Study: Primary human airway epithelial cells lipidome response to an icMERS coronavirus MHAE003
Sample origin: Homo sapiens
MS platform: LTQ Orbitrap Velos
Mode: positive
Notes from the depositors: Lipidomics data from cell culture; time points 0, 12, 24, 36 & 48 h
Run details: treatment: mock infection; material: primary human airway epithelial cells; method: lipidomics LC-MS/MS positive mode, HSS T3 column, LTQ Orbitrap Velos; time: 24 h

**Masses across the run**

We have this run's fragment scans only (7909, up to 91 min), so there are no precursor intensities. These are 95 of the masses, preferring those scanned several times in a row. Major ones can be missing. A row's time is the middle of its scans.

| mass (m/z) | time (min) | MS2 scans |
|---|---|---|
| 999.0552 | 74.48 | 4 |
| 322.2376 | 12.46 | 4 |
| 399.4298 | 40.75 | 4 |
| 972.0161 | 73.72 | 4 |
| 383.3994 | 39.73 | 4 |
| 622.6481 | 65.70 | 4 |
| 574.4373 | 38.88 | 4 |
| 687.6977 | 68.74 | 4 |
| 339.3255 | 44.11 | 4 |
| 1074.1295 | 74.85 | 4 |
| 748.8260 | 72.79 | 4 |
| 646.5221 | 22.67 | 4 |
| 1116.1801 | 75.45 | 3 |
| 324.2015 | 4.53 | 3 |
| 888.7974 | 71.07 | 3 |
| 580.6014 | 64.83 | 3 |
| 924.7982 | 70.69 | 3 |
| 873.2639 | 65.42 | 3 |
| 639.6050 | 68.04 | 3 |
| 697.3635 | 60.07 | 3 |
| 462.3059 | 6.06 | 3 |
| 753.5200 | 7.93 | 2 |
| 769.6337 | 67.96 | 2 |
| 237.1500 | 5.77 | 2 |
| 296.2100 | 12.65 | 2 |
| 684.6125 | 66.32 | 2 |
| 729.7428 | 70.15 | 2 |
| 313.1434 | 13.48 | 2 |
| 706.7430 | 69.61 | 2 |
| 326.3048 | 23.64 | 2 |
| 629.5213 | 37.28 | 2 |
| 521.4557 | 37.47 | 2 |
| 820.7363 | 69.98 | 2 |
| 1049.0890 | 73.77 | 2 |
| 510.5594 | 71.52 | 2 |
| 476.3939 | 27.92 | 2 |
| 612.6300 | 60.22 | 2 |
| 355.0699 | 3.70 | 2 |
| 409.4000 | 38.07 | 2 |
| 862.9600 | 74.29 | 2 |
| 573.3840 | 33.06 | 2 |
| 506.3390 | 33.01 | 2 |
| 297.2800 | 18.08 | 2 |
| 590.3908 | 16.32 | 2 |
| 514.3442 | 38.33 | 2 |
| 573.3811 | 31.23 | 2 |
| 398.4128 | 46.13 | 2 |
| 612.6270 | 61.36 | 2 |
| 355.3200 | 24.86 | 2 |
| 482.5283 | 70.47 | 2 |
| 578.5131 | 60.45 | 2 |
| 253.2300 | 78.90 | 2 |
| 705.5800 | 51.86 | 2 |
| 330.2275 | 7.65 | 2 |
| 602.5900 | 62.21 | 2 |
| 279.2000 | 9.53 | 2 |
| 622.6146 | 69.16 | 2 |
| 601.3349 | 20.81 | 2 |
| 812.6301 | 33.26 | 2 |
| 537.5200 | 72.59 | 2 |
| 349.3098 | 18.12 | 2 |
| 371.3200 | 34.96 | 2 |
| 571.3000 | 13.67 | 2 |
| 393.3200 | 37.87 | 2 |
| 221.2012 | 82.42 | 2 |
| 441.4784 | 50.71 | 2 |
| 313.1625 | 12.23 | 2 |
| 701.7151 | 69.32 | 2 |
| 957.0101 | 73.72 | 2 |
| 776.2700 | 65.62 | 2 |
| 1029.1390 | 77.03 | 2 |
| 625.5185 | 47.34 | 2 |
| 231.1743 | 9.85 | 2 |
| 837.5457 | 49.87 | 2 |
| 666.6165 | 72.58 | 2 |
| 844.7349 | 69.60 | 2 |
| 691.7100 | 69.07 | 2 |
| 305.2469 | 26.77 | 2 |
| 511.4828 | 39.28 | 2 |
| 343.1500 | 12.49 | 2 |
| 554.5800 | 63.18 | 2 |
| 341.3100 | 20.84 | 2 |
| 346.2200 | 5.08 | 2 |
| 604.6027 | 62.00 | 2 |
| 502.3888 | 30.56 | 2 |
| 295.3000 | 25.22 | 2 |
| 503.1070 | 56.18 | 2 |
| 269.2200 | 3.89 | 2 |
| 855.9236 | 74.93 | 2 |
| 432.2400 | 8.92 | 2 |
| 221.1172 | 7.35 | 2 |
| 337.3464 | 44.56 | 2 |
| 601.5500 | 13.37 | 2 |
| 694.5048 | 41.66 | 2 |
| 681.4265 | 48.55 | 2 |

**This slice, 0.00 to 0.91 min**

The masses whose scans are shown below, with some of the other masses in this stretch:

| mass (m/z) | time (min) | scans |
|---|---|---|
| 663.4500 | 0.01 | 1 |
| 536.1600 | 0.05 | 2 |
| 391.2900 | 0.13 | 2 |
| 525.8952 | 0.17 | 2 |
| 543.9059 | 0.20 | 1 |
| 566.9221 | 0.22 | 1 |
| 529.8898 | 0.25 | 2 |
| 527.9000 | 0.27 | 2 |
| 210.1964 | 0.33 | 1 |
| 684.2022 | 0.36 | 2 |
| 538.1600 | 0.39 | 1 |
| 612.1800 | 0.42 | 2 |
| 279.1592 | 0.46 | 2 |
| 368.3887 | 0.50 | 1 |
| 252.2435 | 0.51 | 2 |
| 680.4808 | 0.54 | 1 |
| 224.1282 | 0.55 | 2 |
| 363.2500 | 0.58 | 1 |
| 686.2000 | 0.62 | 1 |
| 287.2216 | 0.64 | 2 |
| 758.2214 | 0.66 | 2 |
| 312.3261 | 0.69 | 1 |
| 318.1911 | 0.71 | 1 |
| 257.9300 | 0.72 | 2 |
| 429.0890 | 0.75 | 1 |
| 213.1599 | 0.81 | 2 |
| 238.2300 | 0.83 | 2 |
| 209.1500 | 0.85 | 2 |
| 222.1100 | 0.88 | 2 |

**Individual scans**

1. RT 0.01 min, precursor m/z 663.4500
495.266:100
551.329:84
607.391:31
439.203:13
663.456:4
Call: [M+H]+ of C42H63O4P, probably Tris(2,4-di-tert-butylphenyl)phosphate, CC(C)(C)c1ccc(OP(=O)(Oc2ccc(C(C)(C)C)cc2C(C)(C)C)Oc2ccc(C(C)(C)C)cc2C(C)(C)C)c(C(C)(C)C)c1. Likely class: Organic phosphoric acids and derivatives.
Annotated peaks:
  663.456 C42H64O4P+ (precursor)
  607.391 C38H56O4P+
  551.329 C34H48O4P+
  495.266 C30H40O4P+
  439.203 C26H32O4P+
Structure candidates for C42H63O4P [M+H]+, most likely first:
  Tris(2,4-di-tert-butylphenyl)phosphate, CC(C)(C)c1ccc(OP(=O)(Oc2ccc(C(C)(C)C)cc2C(C)(C)C)Oc2ccc(C(C)(C)C)cc2C(C)(C)C)c(C(C)(C)C)c1 80%
  tris(3,5-ditert-butylphenyl) phosphate, CC(C)(C)c1cc(OP(=O)(Oc2cc(C(C)(C)C)cc(C(C)(C)C)c2)Oc2cc(C(C)(C)C)cc(C(C)(C)C)c2)cc(C(C)(C)C)c1 4%
  not listed 16%

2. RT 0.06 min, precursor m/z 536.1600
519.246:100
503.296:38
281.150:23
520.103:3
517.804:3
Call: Best ion formula, uncertain: C26H26F4N3O3S+. A better scan would help confirm this. Some main peaks are unassigned, so the spectrum may be mixed.

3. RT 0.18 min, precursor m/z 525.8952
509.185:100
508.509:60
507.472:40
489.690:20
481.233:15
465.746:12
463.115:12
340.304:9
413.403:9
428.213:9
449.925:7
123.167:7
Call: Reads as inorganic or metal-containing ion. A better scan would help confirm this.

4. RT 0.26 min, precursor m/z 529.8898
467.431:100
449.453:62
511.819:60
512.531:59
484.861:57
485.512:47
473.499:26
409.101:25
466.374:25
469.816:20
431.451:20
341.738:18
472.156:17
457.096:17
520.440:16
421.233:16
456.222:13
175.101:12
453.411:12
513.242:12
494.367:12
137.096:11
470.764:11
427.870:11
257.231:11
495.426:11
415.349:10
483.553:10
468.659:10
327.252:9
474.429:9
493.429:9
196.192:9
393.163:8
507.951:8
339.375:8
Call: Reads as inorganic or metal-containing ion. A better scan would help confirm this.

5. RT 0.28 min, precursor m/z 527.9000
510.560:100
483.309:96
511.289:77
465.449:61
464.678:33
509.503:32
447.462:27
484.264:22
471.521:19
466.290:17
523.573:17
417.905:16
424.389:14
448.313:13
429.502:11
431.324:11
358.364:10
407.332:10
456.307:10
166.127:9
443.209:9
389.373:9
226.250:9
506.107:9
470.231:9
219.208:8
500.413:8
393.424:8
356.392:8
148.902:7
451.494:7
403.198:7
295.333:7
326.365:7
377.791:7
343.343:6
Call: Reads as inorganic or metal-containing ion. A better scan would help confirm this.

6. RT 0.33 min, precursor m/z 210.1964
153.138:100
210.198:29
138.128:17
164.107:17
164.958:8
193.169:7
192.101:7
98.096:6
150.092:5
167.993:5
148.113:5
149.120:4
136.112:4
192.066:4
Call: Likely formula C12H23N3 ([M+H]+, ion C12H24N3+). A better scan would help confirm this.
Annotated peaks:
  210.198 C12H24N3+ (precursor)
  193.169 C12H21N2+
  153.138 C9H17N2+
  138.128 C9H16N+
  136.112 C9H14N+
  98.096 C6H12N+

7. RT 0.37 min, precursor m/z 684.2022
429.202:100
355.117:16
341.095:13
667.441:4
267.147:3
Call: Reads as siloxane background ion. A better scan would help confirm this.

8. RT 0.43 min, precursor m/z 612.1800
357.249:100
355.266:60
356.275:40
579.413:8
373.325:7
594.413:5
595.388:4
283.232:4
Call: Reads as siloxane background ion. A better scan would help confirm this.

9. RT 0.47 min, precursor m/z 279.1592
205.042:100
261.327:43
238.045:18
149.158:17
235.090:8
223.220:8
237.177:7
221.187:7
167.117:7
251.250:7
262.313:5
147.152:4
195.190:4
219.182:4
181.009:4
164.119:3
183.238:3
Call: The ion is C16H23O4+. A better scan would help confirm this. Some main peaks are unassigned, so the spectrum may be mixed.

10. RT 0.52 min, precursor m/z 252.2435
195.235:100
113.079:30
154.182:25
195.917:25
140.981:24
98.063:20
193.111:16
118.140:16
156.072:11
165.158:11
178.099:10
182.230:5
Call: The ion is C15H30N3+. A better scan would help confirm this. Some main peaks are unassigned, so the spectrum may be mixed.

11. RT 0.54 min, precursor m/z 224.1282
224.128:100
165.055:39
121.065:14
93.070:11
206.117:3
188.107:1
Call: The ion is C12H18NO3+.
Annotated peaks:
  224.128 C12H18NO3+ (precursor)
  206.117 C12H16NO2+
  165.055 C9H9O3+
  121.065 C8H9O+
  93.070 C7H9+

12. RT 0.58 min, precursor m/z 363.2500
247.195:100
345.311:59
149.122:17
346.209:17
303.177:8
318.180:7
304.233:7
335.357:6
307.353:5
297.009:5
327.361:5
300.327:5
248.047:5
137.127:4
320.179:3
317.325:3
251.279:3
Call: Best ion formula, uncertain: C20H36NaO4+. A better scan would help confirm this. Some main peaks are unassigned, so the spectrum may be mixed.

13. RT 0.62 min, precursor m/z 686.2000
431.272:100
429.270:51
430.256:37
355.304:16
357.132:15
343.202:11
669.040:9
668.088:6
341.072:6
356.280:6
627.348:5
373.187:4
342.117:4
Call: Reads as siloxane background ion. A better scan would help confirm this.

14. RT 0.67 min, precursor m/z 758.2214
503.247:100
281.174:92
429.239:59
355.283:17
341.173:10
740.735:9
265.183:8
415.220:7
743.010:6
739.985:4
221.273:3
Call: Reads as siloxane background ion. A better scan would help confirm this.

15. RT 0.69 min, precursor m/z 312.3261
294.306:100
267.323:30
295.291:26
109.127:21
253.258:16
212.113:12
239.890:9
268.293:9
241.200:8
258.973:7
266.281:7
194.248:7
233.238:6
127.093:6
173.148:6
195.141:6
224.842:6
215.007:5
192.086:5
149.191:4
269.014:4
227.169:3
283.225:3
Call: Best ion formula, uncertain: C20H42NO+. A better scan would help confirm this. Some main peaks are unassigned, so the spectrum may be mixed.

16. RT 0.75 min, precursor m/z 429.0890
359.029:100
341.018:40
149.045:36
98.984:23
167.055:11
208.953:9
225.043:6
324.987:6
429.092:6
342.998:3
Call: Reads as siloxane background ion.

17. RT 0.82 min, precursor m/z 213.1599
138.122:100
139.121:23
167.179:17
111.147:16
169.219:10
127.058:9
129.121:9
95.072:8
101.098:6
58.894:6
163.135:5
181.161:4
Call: The ion is C11H21N2O2+. A better scan would help confirm this. Some main peaks are unassigned, so the spectrum may be mixed.

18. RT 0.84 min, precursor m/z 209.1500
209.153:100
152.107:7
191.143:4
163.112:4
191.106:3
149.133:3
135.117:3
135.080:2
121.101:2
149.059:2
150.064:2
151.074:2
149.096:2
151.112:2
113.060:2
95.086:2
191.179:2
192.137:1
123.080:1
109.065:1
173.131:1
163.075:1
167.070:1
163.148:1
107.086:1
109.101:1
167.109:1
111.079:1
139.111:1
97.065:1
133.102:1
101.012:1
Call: Not annotated.

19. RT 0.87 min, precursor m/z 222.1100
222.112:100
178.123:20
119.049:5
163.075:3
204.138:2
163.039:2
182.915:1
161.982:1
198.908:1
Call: Likely formula C12H15NO3 ([M+H]+, ion C12H16NO3+).
Annotated peaks:
  222.112 C12H16NO3+ (precursor)
  178.123 C11H16NO+
  163.075 C10H11O2+
  163.039 C9H7O3+
  119.049 C8H7O+

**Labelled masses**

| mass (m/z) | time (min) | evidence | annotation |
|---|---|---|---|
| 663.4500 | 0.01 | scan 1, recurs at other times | likely Tris(2,4-di-tert-butylphenyl)phosphate, C42H63O4P [M+H]+, usually a lab contaminant (perhaps background, or a peak's tail) |
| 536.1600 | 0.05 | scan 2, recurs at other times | tentatively C26H26F4N3O3S+ (the spectrum may be mixed) (perhaps background, or a peak's tail) |
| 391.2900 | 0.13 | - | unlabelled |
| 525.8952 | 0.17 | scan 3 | probably an inorganic or metal-containing ion |
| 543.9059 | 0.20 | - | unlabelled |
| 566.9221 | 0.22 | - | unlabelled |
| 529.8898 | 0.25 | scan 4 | probably an inorganic or metal-containing ion |
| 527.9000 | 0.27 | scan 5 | probably an inorganic or metal-containing ion |
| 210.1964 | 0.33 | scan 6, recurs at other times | probably C12H23N3 [M+H]+ (perhaps background, or a peak's tail) |
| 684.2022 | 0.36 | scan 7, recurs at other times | probably a siloxane background ion (perhaps background, or a peak's tail) |
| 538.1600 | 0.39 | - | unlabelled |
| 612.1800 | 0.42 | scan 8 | probably a siloxane background ion |
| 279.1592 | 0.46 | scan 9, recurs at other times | probably C16H23O4+ (the spectrum may be mixed) (perhaps background, or a peak's tail) |
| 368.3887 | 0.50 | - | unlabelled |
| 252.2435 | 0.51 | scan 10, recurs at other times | probably C15H30N3+ (the spectrum may be mixed) (perhaps background, or a peak's tail) |
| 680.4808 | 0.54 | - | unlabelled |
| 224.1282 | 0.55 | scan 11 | C12H18NO3+ |
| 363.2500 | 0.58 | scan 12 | tentatively C20H36NaO4+ (the spectrum may be mixed) |
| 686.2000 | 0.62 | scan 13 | probably a siloxane background ion |
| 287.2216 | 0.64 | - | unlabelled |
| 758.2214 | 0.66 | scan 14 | probably a siloxane background ion |
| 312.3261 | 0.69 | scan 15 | tentatively C20H42NO+ (the spectrum may be mixed) |
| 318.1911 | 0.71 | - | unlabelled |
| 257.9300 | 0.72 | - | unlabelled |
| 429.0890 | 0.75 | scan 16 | probably a siloxane background ion |
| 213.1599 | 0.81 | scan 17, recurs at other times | probably C11H21N2O2+ (the spectrum may be mixed) (perhaps background, or a peak's tail) |
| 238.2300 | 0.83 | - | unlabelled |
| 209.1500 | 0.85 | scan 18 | unlabelled |
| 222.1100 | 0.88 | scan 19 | probably C12H15NO3 [M+H]+ |